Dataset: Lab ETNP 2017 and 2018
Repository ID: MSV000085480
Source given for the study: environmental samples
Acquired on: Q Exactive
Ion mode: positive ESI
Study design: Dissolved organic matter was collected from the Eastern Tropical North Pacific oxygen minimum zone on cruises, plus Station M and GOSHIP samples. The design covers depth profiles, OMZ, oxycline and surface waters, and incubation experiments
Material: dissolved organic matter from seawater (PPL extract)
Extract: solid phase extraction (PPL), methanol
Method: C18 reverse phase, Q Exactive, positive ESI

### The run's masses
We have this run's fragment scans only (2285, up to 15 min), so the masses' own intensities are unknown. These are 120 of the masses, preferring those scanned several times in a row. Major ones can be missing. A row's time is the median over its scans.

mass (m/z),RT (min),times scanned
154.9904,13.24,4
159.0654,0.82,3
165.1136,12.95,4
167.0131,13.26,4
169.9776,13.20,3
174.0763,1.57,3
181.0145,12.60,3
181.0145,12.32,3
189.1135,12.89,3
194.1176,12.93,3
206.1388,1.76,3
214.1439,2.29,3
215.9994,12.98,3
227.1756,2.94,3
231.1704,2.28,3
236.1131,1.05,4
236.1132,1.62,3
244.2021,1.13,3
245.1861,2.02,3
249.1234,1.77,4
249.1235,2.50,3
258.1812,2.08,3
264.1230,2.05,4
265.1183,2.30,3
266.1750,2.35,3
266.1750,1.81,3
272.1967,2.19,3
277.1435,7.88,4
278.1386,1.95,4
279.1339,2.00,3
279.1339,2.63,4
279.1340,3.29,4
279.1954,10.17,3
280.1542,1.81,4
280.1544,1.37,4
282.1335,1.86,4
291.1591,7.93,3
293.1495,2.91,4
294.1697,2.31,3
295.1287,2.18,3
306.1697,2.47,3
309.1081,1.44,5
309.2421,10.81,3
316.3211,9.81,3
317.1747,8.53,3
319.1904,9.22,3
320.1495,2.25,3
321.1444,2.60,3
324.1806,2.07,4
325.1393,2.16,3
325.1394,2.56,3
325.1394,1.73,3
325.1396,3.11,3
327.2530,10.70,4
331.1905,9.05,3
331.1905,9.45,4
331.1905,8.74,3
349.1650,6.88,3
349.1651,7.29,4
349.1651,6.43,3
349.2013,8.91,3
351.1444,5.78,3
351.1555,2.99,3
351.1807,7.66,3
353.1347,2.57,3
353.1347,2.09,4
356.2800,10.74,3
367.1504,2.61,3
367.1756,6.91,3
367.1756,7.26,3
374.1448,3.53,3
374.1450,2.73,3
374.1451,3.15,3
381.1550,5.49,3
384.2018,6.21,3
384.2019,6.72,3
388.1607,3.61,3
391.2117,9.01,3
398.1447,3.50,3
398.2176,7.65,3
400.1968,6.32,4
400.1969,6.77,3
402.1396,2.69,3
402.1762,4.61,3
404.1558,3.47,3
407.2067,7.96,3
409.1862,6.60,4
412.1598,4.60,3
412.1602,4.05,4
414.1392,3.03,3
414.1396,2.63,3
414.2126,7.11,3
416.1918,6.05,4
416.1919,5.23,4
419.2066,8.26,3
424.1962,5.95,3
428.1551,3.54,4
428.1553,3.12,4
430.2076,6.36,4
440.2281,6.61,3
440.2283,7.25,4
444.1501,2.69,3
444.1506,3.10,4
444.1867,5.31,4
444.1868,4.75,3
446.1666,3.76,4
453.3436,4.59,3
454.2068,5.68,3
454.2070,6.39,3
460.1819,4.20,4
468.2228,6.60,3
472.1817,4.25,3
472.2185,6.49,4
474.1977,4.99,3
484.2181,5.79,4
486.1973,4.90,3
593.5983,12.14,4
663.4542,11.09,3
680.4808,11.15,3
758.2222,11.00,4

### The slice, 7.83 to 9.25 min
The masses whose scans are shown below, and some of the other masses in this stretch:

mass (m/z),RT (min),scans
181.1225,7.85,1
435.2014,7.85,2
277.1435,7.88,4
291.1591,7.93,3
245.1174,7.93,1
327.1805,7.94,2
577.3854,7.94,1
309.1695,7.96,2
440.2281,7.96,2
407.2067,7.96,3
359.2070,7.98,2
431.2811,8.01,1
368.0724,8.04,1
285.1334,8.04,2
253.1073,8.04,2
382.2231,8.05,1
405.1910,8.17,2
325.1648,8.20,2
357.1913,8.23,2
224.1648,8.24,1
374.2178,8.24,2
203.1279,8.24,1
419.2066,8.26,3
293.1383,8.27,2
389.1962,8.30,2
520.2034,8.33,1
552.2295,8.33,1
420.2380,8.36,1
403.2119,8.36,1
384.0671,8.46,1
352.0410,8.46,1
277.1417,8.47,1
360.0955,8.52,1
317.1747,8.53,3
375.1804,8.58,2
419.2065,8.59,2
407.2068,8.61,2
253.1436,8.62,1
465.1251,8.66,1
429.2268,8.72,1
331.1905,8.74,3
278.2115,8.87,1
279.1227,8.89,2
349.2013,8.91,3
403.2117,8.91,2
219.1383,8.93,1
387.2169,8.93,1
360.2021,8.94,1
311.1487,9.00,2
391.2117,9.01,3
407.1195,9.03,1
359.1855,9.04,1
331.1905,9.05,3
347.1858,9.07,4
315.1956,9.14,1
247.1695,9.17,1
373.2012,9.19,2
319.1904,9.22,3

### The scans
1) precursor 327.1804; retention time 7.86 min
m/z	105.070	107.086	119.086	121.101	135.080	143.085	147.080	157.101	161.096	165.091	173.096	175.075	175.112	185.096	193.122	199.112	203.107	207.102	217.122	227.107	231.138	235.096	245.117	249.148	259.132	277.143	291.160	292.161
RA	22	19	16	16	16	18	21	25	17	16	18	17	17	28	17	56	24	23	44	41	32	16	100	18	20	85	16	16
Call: Likely formula C17H26O6 ([M+H]+, ion C17H27O6+).
Assigned peaks:
  291.160 C17H23O4+
  277.143 C16H21O4+
  259.132 C16H19O3+
  249.148 C15H21O3+
  245.117 C15H17O3+
  231.138 C15H19O2+
  227.107 C15H15O2+
  217.122 C14H17O2+
  207.102 C12H15O3+
  199.112 C14H15O+
  193.122 C12H17O2+
  175.112 C12H15O+
  175.075 C11H11O2+
  173.096 C12H13O+
  165.091 C10H13O2+
  161.096 C11H13O+
  157.101 C12H13+
  147.080 C10H11O+
  143.085 C11H11+
  135.080 C9H11O+
  121.101 C9H13+
  119.086 C9H11+
  107.086 C8H11+
  105.070 C8H9+

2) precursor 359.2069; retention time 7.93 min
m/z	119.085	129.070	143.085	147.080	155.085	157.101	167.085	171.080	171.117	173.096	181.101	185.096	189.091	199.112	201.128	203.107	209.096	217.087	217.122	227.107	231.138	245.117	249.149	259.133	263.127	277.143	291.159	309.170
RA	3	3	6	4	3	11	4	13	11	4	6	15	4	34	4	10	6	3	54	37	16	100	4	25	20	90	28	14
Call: Likely formula C18H30O7 ([M+H]+, ion C18H31O7+).
Assigned peaks:
  309.170 C17H25O5+
  291.159 C17H23O4+
  277.143 C16H21O4+
  263.127 C15H19O4+
  259.133 C16H19O3+
  245.117 C15H17O3+
  231.138 C15H19O2+
  227.107 C15H15O2+
  189.091 C12H13O2+
  185.096 C13H13O+
  181.101 C14H13+
  173.096 C12H13O+
  171.117 C13H15+
  171.080 C12H11O+
  157.101 C12H13+
  147.080 C10H11O+
  143.085 C11H11+

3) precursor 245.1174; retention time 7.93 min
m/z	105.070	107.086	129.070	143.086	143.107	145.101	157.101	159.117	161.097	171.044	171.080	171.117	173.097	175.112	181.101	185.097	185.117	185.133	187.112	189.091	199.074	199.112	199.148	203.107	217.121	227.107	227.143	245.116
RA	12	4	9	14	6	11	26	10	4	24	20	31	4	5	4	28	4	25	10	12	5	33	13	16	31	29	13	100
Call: Composition C15H17O3+; not identified further. Class: Prenol lipids.
Assigned peaks:
  245.116 C15H17O3+ precursor
  227.107 C15H15O2+
  217.121 C14H17O2+
  203.107 C13H15O2+
  199.112 C14H15O+
  189.091 C12H13O2+
  187.112 C13H15O+
  185.097 C13H13O+
  181.101 C14H13+
  175.112 C12H15O+
  173.097 C12H13O+
  171.117 C13H15+
  171.080 C12H11O+
  171.044 C11H7O2+
  161.097 C11H13O+
  159.117 C12H15+
  157.101 C12H13+
  145.101 C11H13+
  143.086 C11H11+
  129.070 C10H9+
  107.086 C8H11+
  105.070 C8H9+

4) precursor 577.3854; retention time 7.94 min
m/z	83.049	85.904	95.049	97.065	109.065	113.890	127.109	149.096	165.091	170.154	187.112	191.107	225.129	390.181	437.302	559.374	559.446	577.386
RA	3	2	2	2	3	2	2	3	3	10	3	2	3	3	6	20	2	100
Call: Best formula C32H52N2O7 as [M+H]+; not identified further.
Assigned peaks:
  577.386 C32H53N2O7+ precursor
  559.374 C32H51N2O6+
  437.302 C24H41N2O5+
  191.107 C12H15O2+
  187.112 C13H15O+
  170.154 C10H20NO+
  165.091 C10H13O2+
  149.096 C10H13O+
  109.065 C7H9O+
  97.065 C6H9O+
  95.049 C6H7O+
  83.049 C5H7O+

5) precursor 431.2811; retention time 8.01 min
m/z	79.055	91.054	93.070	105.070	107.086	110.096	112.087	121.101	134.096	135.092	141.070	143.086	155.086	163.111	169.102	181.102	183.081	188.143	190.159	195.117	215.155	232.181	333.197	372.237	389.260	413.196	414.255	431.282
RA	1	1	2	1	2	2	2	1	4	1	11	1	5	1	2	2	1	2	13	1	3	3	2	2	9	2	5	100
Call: Likely formula C27H34N4O ([M+H]+, ion C27H35N4O+). Class: Naphthalenes.
Assigned peaks:
  431.282 C27H35N4O+ precursor
  414.255 C27H32N3O+
  389.260 C26H33N2O+
  333.197 C22H25N2O+
  232.181 C14H22N3+
  195.117 C15H15+
  190.159 C13H20N+
  188.143 C13H18N+
  183.081 C13H11O+
  181.102 C14H13+
  169.102 C13H13+
  163.111 C11H15O+
  155.086 C12H11+
  143.086 C11H11+
  141.070 C11H9+
  135.092 C8H11N2+
  134.096 C9H12N+
  121.101 C9H13+
  112.087 C5H10N3+
  110.096 C7H12N+
  107.086 C8H11+
  105.070 C8H9+
  93.070 C7H9+
  91.054 C7H7+
  79.055 C6H7+

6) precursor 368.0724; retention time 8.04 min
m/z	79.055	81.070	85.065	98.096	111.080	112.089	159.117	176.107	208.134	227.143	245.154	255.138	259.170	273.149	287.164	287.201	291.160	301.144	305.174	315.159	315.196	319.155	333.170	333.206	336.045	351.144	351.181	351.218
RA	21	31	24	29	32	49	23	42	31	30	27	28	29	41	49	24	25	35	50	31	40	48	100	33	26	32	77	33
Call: Mass differences fit CH4O to 336.045. Low-mass fragments fit 159.117 C12H15+, 111.080 C7H11O+, 98.096 C6H12N+, 85.065 C5H9O+, 81.070 C6H9+, 79.055 C6H7+.

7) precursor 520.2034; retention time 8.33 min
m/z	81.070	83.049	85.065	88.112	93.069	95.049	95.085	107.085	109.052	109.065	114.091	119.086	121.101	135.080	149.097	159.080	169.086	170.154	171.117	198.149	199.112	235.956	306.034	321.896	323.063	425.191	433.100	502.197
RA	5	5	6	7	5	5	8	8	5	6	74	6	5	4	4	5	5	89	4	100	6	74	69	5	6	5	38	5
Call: Low-mass fragments fit 170.154 C10H20NO+, 121.101 C9H13+, 119.086 C9H11+, 114.091 C6H12NO+, 109.065 C7H9O+, 107.085 C8H11+, 95.085 C7H11+, 93.069 C7H9+, 88.112 C5H14N+, 85.065 C5H9O+, 83.049 C5H7O+, 81.070 C6H9+.

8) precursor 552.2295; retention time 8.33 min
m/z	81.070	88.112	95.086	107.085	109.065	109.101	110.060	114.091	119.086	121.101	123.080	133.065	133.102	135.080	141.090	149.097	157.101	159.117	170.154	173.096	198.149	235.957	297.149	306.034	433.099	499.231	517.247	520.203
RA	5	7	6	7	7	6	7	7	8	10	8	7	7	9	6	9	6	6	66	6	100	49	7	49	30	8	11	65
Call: Ranked ion formulas (unconfirmed): C20H40N3NaO11P+, score 0.25. Mass differences fit CH4O to 520.203. Low-mass fragments fit 170.154 C10H20NO+, 159.117 C12H15+, 157.101 C12H13+, 149.097 C10H13O+, 133.102 C10H13+, 123.080 C8H11O+, 121.101 C9H13+, 119.086 C9H11+, 114.091 C6H12NO+, 110.060 C6H8NO+, 109.101 C8H13+, 109.065 C7H9O+, 107.085 C8H11+, 95.086 C7H11+, 88.112 C5H14N+, 81.070 C6H9+.

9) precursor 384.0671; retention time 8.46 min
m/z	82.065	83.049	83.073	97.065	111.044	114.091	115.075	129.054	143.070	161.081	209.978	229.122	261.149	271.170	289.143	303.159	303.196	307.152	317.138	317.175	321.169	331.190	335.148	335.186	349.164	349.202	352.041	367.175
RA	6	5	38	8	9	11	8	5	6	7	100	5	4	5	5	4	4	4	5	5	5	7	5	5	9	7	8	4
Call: Ranked ion formulas (unconfirmed): C14H14N3O10+, score 0.28; C10H20NNaO11P+, score 0.14. Low-mass fragments fit 161.081 C7H13O4+, 143.070 C7H11O3+, 115.075 C6H11O2+, 114.091 C6H12NO+, 111.044 C6H7O2+, 97.065 C6H9O+, 82.065 C5H8N+.

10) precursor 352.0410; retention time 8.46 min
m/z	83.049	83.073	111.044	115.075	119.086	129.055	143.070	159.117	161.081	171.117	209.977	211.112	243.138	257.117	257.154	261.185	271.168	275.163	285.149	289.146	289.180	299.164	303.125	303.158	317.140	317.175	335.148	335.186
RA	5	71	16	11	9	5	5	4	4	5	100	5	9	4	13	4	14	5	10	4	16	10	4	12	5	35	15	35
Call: Low-mass fragments fit 119.086 C9H11+, 115.075 C6H11O2+, 111.044 C6H7O2+, 83.049 C5H7O+.

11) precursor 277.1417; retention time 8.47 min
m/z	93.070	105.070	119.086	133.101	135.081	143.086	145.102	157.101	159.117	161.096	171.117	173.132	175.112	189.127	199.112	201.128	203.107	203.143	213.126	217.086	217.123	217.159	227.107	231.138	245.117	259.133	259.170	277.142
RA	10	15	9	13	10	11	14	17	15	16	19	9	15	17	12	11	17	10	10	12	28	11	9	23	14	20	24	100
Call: Likely formula C14H22O4 ([M+Na]+, ion C14H22NaO4+). This ion alone may not settle the call.
Assigned peaks:
  277.142 C14H22NaO4+ precursor
  217.123 C14H17O2+
  203.143 C14H19O+
  203.107 C13H15O2+
  201.128 C14H17O+
  199.112 C14H15O+
  189.127 C13H17O+
  175.112 C12H15O+
  173.132 C13H17+
  171.117 C13H15+
  161.096 C11H13O+
  159.117 C12H15+
  157.101 C12H13+
  145.102 C11H13+
  143.086 C11H11+
  135.081 C9H11O+
  133.101 C10H13+
  119.086 C9H11+
  105.070 C8H9+
  93.070 C7H9+

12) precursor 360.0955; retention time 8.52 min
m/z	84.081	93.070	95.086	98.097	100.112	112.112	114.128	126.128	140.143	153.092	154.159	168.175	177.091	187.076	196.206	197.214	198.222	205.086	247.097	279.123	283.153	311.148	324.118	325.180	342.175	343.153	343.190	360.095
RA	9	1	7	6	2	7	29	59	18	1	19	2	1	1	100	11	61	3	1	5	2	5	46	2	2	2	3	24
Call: Mass differences fit HCl to 324.118. Low-mass fragments fit 154.159 C10H20N+, 140.143 C9H18N+, 126.128 C8H16N+, 114.128 C7H16N+, 112.112 C7H14N+, 98.097 C6H12N+, 95.086 C7H11+, 84.081 C5H10N+.

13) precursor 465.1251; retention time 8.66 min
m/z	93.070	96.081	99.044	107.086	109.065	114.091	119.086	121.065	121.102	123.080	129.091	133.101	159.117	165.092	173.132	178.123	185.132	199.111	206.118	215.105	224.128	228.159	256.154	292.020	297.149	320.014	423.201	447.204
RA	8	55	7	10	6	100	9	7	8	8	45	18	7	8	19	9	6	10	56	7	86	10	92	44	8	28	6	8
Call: Ranked ion formulas (unconfirmed): C22H26ClN2O5S+, score 0.14. Low-mass fragments fit 173.132 C13H17+, 159.117 C12H15+, 133.101 C10H13+, 129.091 C7H13O2+, 123.080 C8H11O+, 121.102 C9H13+, 121.065 C8H9O+, 119.086 C9H11+, 114.091 C6H12NO+, 109.065 C7H9O+, 107.086 C8H11+, 99.044 C5H7O2+, 96.081 C6H10N+, 93.070 C7H9+.

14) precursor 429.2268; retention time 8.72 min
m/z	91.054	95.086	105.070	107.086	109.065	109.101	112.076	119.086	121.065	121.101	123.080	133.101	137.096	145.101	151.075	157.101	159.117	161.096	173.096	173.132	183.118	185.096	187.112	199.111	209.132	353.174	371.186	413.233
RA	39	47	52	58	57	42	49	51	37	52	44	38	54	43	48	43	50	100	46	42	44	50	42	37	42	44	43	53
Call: Tentative composition C25H33O6+.
Assigned peaks:
  371.186 C22H27O5+
  353.174 C22H25O4+
  209.132 C16H17+
  199.111 C14H15O+
  187.112 C13H15O+
  185.096 C13H13O+
  183.118 C14H15+
  173.132 C13H17+
  173.096 C12H13O+
  161.096 C11H13O+
  159.117 C12H15+
  157.101 C12H13+
  151.075 C9H11O2+
  145.101 C11H13+
  137.096 C9H13O+
  133.101 C10H13+
  123.080 C8H11O+
  121.101 C9H13+
  121.065 C8H9O+
  119.086 C9H11+
  109.101 C8H13+
  109.065 C7H9O+
  107.086 C8H11+
  105.070 C8H9+
  95.086 C7H11+
  91.054 C7H7+

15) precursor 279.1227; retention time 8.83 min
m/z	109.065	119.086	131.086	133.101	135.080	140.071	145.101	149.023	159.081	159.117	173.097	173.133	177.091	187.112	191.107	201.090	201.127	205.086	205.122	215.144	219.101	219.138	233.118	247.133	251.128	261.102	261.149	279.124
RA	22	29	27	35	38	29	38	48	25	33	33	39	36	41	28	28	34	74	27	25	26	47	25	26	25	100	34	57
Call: Composition C15H19O5+; not identified further.
Assigned peaks:
  279.124 C15H19O5+ precursor
  251.128 C14H19O4+
  233.118 C14H17O3+
  219.101 C13H15O3+
  205.122 C13H17O2+
  205.086 C12H13O3+
  201.127 C14H17O+
  201.090 C13H13O2+
  191.107 C12H15O2+
  187.112 C13H15O+
  177.091 C11H13O2+
  173.133 C13H17+
  173.097 C12H13O+
  159.117 C12H15+
  159.081 C11H11O+
  149.023 C8H5O3+
  145.101 C11H13+
  135.080 C9H11O+
  133.101 C10H13+
  131.086 C10H11+
  119.086 C9H11+
  109.065 C7H9O+

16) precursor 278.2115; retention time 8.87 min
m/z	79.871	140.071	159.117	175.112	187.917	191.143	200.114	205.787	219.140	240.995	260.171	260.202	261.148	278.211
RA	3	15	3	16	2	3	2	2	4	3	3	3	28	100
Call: Tentative composition C17H28NO2+.
Assigned peaks:
  278.211 C17H28NO2+ precursor
  260.202 C17H26NO+
  191.143 C13H19O+
  175.112 C12H15O+
  159.117 C12H15+
  140.071 C7H10NO2+

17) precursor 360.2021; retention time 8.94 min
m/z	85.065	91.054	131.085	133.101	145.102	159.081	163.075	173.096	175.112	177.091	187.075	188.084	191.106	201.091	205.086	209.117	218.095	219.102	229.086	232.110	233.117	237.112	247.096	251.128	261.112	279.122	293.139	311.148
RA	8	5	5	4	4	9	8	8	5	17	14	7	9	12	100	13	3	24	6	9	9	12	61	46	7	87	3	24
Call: Probably not a sample metabolite as such: calcium adduct ion, CaC12H33N4O4Na+.

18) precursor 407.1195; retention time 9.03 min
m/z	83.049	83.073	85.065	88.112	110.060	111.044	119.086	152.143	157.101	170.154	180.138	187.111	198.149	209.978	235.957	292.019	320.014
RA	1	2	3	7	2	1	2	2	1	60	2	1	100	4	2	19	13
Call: Ranked ion formulas (unconfirmed): C20H24ClN2O3S+, score 0.54. If right, neutral C20H23ClN2O3S, [M+H]+. Under C20H24ClN2O3S+: fragment formulas: 320.014 C15H11ClNO3S+, 292.019 C14H11ClNO2S+, 209.978 C9H5ClNOS+, 198.149 C11H20NO2+, 170.154 C10H20NO+, 88.112 C5H14N+.

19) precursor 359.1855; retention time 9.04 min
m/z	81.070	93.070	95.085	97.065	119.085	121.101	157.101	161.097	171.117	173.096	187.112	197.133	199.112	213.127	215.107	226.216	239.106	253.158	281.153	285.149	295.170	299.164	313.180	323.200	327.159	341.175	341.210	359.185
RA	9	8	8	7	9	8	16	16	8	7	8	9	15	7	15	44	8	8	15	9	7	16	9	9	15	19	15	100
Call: Composition C21H27O5+; not identified further.
Assigned peaks:
  359.185 C21H27O5+ precursor
  341.175 C21H25O4+
  327.159 C20H23O4+
  313.180 C20H25O3+
  299.164 C19H23O3+
  295.170 C20H23O2+
  285.149 C18H21O3+
  281.153 C19H21O2+
  253.158 C18H21O+
  239.106 C16H15O2+
  215.107 C14H15O2+
  213.127 C15H17O+
  199.112 C14H15O+
  197.133 C15H17+
  187.112 C13H15O+
  173.096 C12H13O+
  171.117 C13H15+
  161.097 C11H13O+
  157.101 C12H13+
  121.101 C9H13+
  119.085 C9H11+
  97.065 C6H9O+
  95.085 C7H11+
  93.070 C7H9+
  81.070 C6H9+

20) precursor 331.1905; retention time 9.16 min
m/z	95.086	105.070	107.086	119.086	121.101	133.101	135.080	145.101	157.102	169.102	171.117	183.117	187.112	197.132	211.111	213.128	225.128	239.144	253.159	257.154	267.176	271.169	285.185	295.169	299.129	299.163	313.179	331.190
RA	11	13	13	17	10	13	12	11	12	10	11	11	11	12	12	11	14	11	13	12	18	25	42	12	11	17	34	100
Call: Composition C20H27O4+; not identified further.
Assigned peaks:
  331.190 C20H27O4+ precursor
  313.179 C20H25O3+
  299.163 C19H23O3+
  295.169 C20H23O2+
  285.185 C19H25O2+
  271.169 C18H23O2+
  257.154 C17H21O2+
  253.159 C18H21O+
  239.144 C17H19O+
  225.128 C16H17O+
  213.128 C15H17O+
  211.111 C15H15O+
  197.132 C15H17+
  187.112 C13H15O+
  183.117 C14H15+
  171.117 C13H15+
  169.102 C13H13+
  157.102 C12H13+
  145.101 C11H13+
  135.080 C9H11O+
  133.101 C10H13+
  121.101 C9H13+
  119.086 C9H11+
  107.086 C8H11+
  105.070 C8H9+
  95.086 C7H11+

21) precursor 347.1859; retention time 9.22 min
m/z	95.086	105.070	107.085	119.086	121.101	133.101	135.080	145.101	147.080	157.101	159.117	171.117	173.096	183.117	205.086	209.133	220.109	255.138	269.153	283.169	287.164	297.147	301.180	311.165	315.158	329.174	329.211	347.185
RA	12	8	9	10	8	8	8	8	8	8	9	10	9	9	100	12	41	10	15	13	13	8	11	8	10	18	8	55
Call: Composition C20H27O5+; not identified further.
Assigned peaks:
  347.185 C20H27O5+ precursor
  329.174 C20H25O4+
  315.158 C19H23O4+
  311.165 C20H23O3+
  301.180 C19H25O3+
  287.164 C18H23O3+
  283.169 C19H23O2+
  269.153 C18H21O2+
  255.138 C17H19O2+
  220.109 C13H16O3+•
  209.133 C16H17+
  205.086 C12H13O3+
  183.117 C14H15+
  173.096 C12H13O+
  171.117 C13H15+
  159.117 C12H15+
  157.101 C12H13+
  147.080 C10H11O+
  145.101 C11H13+
  135.080 C9H11O+
  133.101 C10H13+
  121.101 C9H13+
  119.086 C9H11+
  107.085 C8H11+
  105.070 C8H9+
  95.086 C7H11+

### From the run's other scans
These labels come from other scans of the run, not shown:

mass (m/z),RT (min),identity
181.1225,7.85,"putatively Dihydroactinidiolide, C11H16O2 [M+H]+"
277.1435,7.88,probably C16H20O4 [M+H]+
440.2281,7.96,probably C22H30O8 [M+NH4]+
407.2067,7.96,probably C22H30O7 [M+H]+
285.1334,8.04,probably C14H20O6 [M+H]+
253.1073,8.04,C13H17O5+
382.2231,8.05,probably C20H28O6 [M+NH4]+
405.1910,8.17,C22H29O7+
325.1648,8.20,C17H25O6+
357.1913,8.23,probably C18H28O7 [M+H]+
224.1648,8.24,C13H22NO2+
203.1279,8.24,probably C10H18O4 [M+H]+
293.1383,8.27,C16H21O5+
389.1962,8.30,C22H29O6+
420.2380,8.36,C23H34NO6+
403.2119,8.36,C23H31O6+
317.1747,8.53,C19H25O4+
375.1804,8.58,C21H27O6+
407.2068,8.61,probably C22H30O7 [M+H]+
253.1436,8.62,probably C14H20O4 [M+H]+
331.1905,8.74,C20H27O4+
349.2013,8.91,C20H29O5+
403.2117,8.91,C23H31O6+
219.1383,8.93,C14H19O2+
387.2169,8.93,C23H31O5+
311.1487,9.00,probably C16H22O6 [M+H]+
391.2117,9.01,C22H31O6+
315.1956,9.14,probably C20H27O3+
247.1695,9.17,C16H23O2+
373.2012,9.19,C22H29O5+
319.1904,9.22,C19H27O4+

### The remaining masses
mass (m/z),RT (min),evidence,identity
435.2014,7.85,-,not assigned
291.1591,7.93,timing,probably [M+H-2H2O]+ of the molecule that gives 327.1805 (C17H26O6)
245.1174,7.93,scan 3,C15H17O3+
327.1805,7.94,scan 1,probably C17H26O6 [M+H]+
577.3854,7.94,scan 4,probably C32H52N2O7 [M+H]+
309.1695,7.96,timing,probably [M+H-H2O]+ of the molecule that gives 327.1805 (C17H26O6)
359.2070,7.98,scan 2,probably C18H30O7 [M+H]+
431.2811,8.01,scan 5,probably C27H34N4O [M+H]+
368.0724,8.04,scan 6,not assigned
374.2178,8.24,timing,probably [M+NH4]+ of the molecule that gives 357.1913 (C18H28O7)
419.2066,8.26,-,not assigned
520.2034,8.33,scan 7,not assigned
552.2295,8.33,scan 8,not assigned
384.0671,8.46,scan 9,not assigned
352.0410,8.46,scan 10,not assigned
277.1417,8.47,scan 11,probably C14H22O4 [M+Na]+
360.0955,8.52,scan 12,not assigned
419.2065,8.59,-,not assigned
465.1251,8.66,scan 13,not assigned
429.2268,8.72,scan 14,tentatively C25H33O6+
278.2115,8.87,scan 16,tentatively C17H28NO2+
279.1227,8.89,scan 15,C15H19O5+
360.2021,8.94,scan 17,probably a calcium adduct ion
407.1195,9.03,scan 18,not assigned
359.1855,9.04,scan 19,C21H27O5+
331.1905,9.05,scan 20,C20H27O4+
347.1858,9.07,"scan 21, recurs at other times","C20H27O5+ (perhaps background, or a peak's tail)"

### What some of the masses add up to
- At 7.94 min, 3 masses probably come from one molecule, C17H26O6: 327.1805 [M+H]+, 309.1695 [M+H-H2O]+ and 291.1591 [M+H-2H2O]+.
- At 8.23 min, 2 masses probably come from one molecule, C18H28O7: 357.1913 [M+H]+ and 374.2178 [M+NH4]+.